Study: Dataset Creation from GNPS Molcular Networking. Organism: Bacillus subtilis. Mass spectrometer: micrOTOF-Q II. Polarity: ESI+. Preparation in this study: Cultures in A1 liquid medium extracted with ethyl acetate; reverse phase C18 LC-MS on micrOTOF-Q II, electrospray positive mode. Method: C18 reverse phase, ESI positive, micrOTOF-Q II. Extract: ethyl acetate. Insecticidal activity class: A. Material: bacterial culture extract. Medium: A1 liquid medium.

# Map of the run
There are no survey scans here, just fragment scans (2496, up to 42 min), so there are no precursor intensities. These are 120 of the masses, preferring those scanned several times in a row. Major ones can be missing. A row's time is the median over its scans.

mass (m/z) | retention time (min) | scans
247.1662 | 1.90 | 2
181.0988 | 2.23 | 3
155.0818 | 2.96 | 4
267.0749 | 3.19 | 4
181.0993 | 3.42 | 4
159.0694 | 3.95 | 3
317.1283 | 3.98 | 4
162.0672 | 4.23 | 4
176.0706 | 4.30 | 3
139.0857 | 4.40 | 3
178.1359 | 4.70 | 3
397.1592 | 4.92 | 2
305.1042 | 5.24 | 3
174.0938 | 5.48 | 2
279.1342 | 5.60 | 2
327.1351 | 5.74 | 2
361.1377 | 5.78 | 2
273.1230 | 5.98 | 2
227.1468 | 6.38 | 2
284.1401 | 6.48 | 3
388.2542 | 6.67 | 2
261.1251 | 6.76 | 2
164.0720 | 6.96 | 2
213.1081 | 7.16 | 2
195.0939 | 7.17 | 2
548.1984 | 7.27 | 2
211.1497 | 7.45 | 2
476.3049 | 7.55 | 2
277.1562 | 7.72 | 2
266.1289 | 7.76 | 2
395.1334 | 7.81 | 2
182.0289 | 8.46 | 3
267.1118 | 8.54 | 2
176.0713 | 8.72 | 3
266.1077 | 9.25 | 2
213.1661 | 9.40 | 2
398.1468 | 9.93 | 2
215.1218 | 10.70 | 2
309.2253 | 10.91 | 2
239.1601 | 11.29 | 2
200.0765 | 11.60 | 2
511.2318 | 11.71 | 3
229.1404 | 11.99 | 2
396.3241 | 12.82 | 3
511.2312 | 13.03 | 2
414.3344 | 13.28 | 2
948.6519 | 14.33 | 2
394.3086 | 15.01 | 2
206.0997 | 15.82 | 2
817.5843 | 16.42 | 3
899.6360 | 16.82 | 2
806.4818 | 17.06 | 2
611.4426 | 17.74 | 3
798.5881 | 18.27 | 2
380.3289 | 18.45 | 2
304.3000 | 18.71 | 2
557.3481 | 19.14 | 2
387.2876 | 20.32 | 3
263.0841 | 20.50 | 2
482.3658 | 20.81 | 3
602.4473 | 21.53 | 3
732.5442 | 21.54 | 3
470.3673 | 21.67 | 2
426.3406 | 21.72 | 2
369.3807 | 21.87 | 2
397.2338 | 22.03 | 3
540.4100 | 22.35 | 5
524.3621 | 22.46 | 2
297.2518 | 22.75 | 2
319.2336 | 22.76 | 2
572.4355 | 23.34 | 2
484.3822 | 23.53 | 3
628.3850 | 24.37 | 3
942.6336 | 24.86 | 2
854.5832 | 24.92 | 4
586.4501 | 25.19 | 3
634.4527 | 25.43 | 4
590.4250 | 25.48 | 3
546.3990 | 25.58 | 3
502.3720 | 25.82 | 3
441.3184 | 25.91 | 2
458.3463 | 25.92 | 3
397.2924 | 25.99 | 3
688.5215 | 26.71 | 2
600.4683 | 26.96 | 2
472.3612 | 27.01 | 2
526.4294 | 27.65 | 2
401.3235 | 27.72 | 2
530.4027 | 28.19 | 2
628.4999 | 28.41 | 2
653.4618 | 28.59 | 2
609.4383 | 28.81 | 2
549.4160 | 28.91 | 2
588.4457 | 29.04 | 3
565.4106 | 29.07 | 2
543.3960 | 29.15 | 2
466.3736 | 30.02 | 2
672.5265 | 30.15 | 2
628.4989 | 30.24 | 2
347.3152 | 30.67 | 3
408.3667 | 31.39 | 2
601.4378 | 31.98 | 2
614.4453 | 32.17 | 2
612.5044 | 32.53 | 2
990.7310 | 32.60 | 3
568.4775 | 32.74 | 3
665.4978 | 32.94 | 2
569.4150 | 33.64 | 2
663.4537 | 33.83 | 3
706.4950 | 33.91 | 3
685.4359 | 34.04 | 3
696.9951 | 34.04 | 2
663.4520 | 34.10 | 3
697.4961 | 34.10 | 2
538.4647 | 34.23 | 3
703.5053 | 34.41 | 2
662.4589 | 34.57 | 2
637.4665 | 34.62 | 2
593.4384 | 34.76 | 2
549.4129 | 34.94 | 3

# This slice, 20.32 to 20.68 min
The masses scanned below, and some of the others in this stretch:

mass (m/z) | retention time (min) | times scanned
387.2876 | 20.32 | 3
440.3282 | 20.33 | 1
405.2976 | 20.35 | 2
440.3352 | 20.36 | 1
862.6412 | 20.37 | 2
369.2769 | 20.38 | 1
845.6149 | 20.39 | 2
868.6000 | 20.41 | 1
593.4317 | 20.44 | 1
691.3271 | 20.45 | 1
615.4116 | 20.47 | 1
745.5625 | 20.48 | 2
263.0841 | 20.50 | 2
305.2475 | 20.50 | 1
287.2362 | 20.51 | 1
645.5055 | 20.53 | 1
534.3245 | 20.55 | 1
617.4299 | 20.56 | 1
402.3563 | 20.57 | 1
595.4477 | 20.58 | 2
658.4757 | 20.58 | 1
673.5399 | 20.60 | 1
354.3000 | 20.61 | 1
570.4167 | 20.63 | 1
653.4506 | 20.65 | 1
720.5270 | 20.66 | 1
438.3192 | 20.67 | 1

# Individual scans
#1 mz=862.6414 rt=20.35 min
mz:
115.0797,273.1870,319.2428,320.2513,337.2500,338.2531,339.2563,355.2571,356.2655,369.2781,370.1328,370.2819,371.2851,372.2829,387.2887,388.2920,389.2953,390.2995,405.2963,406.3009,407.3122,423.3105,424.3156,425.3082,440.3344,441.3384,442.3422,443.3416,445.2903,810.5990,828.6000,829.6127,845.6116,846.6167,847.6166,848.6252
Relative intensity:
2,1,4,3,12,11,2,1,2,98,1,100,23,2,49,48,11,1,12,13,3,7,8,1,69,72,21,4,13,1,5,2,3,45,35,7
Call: [2M+NH4]+ of C25H42O5; a weak lead is Cholic Acid, Methyl Ester, COC(=O)CCC(C)C1CCC2C3C(O)CC4CC(O)CCC4(C)C3CC(O)C12C or something close to it. Another ion of the same compound would help confirm this. (p = 0.66)

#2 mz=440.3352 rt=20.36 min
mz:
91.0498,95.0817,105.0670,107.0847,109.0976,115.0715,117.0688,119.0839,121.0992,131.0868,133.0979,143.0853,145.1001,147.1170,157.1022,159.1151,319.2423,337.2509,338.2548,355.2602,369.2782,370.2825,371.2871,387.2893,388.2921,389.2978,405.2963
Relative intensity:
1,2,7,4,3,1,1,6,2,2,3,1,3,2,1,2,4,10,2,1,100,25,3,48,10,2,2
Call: Comes out with scan 1, and together they fit one molecule, C25H42O5, as [2M+NH4]+ there and [M+NH4]+ here. Assigned product ions: 387.2893 C25H39O3+, 369.2782 C25H37O2+, 337.2509 C24H33O+. C25H42O5, [M+NH4]+: Cholic Acid, Methyl Ester or an isomer (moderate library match). COC(=O)CCC(C)C1CCC2C3C(O)CC4CC(O)CCC4(C)C3CC(O)C12C

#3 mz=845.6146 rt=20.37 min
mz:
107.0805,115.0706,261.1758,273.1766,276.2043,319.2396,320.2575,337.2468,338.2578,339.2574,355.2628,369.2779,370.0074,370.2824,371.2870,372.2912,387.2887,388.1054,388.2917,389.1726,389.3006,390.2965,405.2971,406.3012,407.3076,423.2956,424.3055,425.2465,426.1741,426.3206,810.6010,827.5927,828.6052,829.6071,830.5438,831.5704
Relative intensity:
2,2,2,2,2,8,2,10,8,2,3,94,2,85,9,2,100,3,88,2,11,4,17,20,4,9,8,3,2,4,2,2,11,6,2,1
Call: Elutes with scan 1, and together they fit one molecule, C25H42O5, as [2M+NH4]+ there and [2M+H]+ here. So this ion is probably C50H85O10+.

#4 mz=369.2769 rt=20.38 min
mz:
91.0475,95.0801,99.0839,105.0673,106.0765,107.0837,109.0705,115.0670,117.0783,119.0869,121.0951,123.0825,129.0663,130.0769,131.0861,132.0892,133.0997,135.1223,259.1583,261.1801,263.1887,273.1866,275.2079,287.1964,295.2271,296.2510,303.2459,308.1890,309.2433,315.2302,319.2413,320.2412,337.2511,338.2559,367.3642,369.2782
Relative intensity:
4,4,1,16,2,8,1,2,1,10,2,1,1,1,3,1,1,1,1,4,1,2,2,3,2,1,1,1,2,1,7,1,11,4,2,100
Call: Losses from the precursor: CH4O to 337.2511. Low-mass fragments fit 121.0951 C4H13N2O2+. Tentative formulas, best first: C23H38NaO2+, score 0.15. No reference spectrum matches.

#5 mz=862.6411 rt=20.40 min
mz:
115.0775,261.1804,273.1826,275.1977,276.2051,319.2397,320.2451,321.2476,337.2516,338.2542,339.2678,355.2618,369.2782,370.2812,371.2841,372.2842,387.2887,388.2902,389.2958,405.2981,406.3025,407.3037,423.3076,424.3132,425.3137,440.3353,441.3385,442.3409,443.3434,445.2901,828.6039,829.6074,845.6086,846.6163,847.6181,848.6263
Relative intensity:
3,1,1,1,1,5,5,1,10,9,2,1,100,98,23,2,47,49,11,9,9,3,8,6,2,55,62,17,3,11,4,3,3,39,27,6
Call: Tentative composition C50H88NO10+. Another ion of the same compound would help confirm this. (p = 0.86)

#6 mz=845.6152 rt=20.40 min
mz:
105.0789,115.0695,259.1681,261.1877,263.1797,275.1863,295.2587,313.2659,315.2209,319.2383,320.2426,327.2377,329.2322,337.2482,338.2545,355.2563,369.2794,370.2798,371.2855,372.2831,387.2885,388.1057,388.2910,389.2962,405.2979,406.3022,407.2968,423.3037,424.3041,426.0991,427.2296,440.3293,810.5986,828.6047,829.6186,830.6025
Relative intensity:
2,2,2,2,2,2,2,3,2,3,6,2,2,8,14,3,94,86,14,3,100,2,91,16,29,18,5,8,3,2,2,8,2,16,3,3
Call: Comes out with scan 1, and the two masses fit one molecule, C25H42O5, as [2M+NH4]+ there and [2M+H]+ here. So this ion is probably C50H85O10+.

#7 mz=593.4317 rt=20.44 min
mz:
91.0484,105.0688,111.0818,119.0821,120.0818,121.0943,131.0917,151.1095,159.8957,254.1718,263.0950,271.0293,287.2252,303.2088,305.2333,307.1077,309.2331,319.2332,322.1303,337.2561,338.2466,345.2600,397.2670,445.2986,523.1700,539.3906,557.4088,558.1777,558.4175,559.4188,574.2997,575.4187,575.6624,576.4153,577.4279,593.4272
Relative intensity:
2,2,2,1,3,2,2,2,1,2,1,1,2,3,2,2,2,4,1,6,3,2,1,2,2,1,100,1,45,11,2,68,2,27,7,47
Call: Losses from the precursor: H2O to 575.4187, 2 H2O to 557.4088. Tentative formulas, best first: C37H57N2O4+, score 0.79. Under C37H57N2O4+: assigned product ions: 575.4187 C37H55N2O3+, 557.4088 C37H53N2O2+. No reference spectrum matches.

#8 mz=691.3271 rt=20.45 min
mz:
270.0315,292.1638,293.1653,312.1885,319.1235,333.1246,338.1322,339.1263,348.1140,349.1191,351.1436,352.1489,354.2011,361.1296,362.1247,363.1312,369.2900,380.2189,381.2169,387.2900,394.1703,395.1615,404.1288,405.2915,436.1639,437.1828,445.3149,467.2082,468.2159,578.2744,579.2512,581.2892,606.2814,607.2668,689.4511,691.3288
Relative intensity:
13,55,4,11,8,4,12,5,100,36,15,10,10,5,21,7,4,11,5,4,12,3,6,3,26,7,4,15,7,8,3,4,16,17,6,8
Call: Formula: undetermined. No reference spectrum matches.

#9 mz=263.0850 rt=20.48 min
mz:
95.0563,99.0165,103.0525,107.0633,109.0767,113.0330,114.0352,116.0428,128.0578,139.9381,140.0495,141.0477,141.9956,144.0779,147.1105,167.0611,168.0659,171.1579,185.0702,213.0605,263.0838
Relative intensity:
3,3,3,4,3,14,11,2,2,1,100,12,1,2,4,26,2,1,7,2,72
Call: Tentative formulas, best first: C13H15N2O2S+, score 0.79. The first would be C13H14N2O2S as [M+H]+. Under C13H15N2O2S+: fragments: 141.0477 C6H9N2S+, 140.0495 C10H6N+, 113.0330 C4H5N2O2+. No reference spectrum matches.

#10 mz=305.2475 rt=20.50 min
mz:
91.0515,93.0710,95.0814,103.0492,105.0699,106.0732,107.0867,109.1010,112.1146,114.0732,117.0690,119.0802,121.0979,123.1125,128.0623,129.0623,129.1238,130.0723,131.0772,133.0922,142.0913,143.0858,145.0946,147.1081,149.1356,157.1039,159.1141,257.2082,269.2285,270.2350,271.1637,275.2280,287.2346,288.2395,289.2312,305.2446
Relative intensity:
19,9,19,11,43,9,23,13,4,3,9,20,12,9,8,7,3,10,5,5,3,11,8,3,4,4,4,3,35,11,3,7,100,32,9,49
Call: Assigned ions: 287.2346 C20H31O+, 107.0867 C8H11+, 105.0699 C8H9+. Ion formula C20H33O2+; adduct and structure open. (p = 0.99)

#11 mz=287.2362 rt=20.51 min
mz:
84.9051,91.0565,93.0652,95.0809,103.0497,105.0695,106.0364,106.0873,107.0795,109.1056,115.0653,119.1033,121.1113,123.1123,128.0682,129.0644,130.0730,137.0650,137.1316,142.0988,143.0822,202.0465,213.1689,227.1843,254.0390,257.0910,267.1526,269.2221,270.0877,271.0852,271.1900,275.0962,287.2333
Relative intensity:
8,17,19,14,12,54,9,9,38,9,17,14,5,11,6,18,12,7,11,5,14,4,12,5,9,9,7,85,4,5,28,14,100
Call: Losses from the precursor: H2O to 269.2221. Peaks explained: 269.2221 C20H29+, 137.1316 C10H17+, 105.0695 C8H9+. Tentative composition C20H31O+.

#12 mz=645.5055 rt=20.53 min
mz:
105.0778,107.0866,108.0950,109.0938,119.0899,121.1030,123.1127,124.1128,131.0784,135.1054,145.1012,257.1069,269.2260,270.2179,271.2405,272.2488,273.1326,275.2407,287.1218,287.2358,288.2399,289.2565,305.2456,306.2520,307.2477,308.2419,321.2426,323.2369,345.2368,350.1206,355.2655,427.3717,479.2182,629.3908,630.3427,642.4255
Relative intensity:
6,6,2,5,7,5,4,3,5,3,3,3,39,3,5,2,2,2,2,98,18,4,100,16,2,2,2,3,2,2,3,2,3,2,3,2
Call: Assigned product ions: 305.2456 C20H33O2+, 287.2358 C20H31O+. Tentative composition C40H69O6+. (p = 0.66)

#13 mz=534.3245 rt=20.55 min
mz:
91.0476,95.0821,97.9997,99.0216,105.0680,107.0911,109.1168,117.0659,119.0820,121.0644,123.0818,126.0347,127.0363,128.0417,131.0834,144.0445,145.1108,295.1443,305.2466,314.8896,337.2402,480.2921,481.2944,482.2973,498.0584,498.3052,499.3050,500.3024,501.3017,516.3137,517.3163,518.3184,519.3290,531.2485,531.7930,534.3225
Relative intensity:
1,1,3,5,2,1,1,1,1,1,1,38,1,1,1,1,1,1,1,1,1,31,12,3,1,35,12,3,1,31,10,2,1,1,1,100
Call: Losses from the precursor: H2O to 516.3137, 3 H2O to 480.2921. Assigned ions: 516.3137 C30H46NO4S+, 498.3052 C30H44NO3S+, 480.2921 C30H42NO2S+. Tentative composition C30H48NO5S+. (p = 0.58).
Ranked candidates for C30H47NO5S [M+H]+: Cc1ncsc1CCOC(=O)CCC(C)C1CCC2C3C(O)CC4CC(O)CCC4(C)C3CC(O)C12C (in silico), p=0.15; not listed, p=0.85

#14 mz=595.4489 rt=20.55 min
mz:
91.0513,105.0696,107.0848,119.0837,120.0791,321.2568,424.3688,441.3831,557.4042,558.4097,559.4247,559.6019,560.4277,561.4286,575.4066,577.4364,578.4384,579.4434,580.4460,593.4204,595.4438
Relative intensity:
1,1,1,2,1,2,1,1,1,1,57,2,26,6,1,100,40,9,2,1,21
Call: Fragment formulas: 577.4364 C37H57N2O3+, 559.4247 C37H55N2O2+. Ion formula C37H59N2O4+; adduct and structure open. (p = 0.95) Likely class: Steroids and steroid derivatives.

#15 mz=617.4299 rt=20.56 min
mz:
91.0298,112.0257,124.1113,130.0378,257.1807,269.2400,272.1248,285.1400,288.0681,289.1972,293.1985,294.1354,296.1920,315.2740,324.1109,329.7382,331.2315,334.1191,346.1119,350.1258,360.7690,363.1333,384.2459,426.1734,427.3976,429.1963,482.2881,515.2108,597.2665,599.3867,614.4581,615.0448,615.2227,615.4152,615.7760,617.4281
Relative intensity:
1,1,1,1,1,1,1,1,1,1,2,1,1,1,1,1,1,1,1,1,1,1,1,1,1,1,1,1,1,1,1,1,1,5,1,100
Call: Likely formula C37H58N2O4 ([M+Na]+, ion C37H58N2NaO4+). Another ion of the same compound would help confirm this. (p = 0.84)

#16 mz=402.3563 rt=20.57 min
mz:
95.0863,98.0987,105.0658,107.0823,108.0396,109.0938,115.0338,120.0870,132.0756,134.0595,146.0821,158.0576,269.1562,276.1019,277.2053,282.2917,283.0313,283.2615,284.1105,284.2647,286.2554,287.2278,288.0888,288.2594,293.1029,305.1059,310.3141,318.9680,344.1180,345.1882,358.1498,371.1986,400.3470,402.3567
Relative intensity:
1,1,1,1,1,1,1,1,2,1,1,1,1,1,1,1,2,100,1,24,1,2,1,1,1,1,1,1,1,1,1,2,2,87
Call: [M]+ of C23H48NO4; a weak lead is 2-hexadecanoyloxyethyl-bis(2-hydroxyethyl)-methylazanium, CCCCCCCCCCCCCCCC(=O)OCC[N+](C)(CCO)CCO or something close to it. A better scan would help confirm this. (p = 0.64)

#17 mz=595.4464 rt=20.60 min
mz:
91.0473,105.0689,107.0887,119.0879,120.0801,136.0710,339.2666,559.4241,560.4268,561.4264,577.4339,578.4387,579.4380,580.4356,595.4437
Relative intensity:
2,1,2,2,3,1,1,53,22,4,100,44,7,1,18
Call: Comes out with scan 15, and together they fit one molecule, C37H58N2O4, as [M+Na]+ there and [M+H]+ here. That would make the ion C37H59N2O4+.
Ranked candidates for C37H58N2O4 [M+H]+: CC(CCC(=O)NCCCCCNC(=O)Cc1ccccc1)C1CCC2C3CCC4CC(O)CCC4(C)C3CC(O)C12C (in silico), p=0.14; not listed, p=0.86

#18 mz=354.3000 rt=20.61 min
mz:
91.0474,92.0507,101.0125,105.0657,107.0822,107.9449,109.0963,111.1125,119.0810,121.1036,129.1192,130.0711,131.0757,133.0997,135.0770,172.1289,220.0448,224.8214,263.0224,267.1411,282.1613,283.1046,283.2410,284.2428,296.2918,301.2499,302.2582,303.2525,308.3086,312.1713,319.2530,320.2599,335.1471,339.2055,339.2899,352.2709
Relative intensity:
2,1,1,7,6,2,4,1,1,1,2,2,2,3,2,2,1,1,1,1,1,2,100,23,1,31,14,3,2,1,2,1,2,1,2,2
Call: Peaks explained: 301.2499 C21H33O+, 283.2410 C21H31+. Tentative composition C21H40NO3+. (p = 0.61).
Ranked candidates for C21H36O3 [M+NH4]+: CC(O)C1CCC2C3CCC4CC(O)CCC4(C)C3C(O)CC12C, p=0.20; CCC1CCC2C3C(O)CC4CC(O)CCC4(C)C3CC(O)C12C, p=0.07; CC(O)C1CCC2C3CC(O)C4CC(O)CCC4(C)C3CCC12C, p=0.04; not listed, p=0.69

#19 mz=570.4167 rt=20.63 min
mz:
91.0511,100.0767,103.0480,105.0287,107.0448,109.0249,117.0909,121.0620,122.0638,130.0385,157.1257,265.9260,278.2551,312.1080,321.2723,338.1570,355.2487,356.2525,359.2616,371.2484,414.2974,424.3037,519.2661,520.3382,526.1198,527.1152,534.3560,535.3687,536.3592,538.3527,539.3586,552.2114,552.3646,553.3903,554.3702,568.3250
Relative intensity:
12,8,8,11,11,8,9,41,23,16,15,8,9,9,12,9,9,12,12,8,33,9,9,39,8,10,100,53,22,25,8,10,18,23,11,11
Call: Losses from the precursor: NH3 to 553.3903. Low-mass fragments fit 103.0480 C3H7N2O2+. Formula: undetermined. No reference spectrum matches.

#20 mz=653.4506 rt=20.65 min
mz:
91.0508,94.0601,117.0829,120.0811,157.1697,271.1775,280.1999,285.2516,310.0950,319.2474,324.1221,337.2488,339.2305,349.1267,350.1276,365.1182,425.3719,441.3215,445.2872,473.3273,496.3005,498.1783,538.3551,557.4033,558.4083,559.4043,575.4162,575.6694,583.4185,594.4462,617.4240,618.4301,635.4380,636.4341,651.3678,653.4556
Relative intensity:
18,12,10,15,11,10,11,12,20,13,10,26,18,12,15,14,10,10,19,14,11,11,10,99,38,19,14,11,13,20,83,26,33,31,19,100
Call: Losses from the precursor: H2O to 635.4380, 2 H2O to 617.4240. Low-mass fragments fit 157.1697 C9H21N2+. Tentative formulas, best first: C34H61N4O8+, score 0.14. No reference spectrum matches.

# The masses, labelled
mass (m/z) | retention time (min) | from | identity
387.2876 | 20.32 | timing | probably [M+H-2H2O]+ of the molecule that gives 440.3352 (tentatively Cholic Acid, Methyl Ester or an isomer)
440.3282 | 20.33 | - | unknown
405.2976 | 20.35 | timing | probably [M+H-H2O]+ of the molecule that gives 440.3352 (tentatively Cholic Acid, Methyl Ester or an isomer)
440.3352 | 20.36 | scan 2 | tentatively Cholic Acid, Methyl Ester or an isomer, C25H42O5 [M+NH4]+
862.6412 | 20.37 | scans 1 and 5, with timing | probably [2M+NH4]+ of the molecule that gives 440.3352 (tentatively Cholic Acid, Methyl Ester or an isomer)
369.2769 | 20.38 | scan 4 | unknown
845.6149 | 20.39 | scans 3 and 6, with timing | probably [2M+H]+ of the molecule that gives 440.3352 (tentatively Cholic Acid, Methyl Ester or an isomer)
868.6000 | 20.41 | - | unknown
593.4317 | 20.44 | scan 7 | unknown
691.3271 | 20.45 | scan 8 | unknown
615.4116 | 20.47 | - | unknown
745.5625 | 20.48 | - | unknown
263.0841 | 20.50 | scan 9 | unknown
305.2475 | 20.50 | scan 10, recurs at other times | C20H33O2+ (perhaps background, or a peak's tail)
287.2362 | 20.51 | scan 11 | tentatively C20H31O+
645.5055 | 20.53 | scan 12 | tentatively C40H69O6+
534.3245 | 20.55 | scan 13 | tentatively C30H48NO5S+
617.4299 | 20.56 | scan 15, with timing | probably [M+Na]+ of the molecule that gives 595.4477 (C37H58N2O4)
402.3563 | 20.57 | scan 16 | tentatively 2-hexadecanoyloxyethyl-bis(2-hydroxyethyl)-methylazanium or an isomer, C23H48NO4 [M]+, usually a lab contaminant
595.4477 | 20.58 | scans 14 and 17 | probably C37H58N2O4 [M+H]+
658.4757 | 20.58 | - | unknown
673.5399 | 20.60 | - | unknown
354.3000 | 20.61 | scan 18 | tentatively C21H40NO3+
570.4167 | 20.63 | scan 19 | unknown
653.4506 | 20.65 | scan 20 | unknown
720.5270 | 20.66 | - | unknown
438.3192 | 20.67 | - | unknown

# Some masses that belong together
- At 20.36 min, 5 masses probably come from one molecule, tentatively Cholic Acid, Methyl Ester or an isomer (C25H42O5): 440.3352 [M+NH4]+, 405.2976 [M+H-H2O]+, 387.2876 [M+H-2H2O]+, 845.6149 [2M+H]+ and 862.6412 [2M+NH4]+.
- At 20.58 min, 2 masses probably come from one molecule, C37H58N2O4: 595.4477 [M+H]+ and 617.4299 [M+Na]+.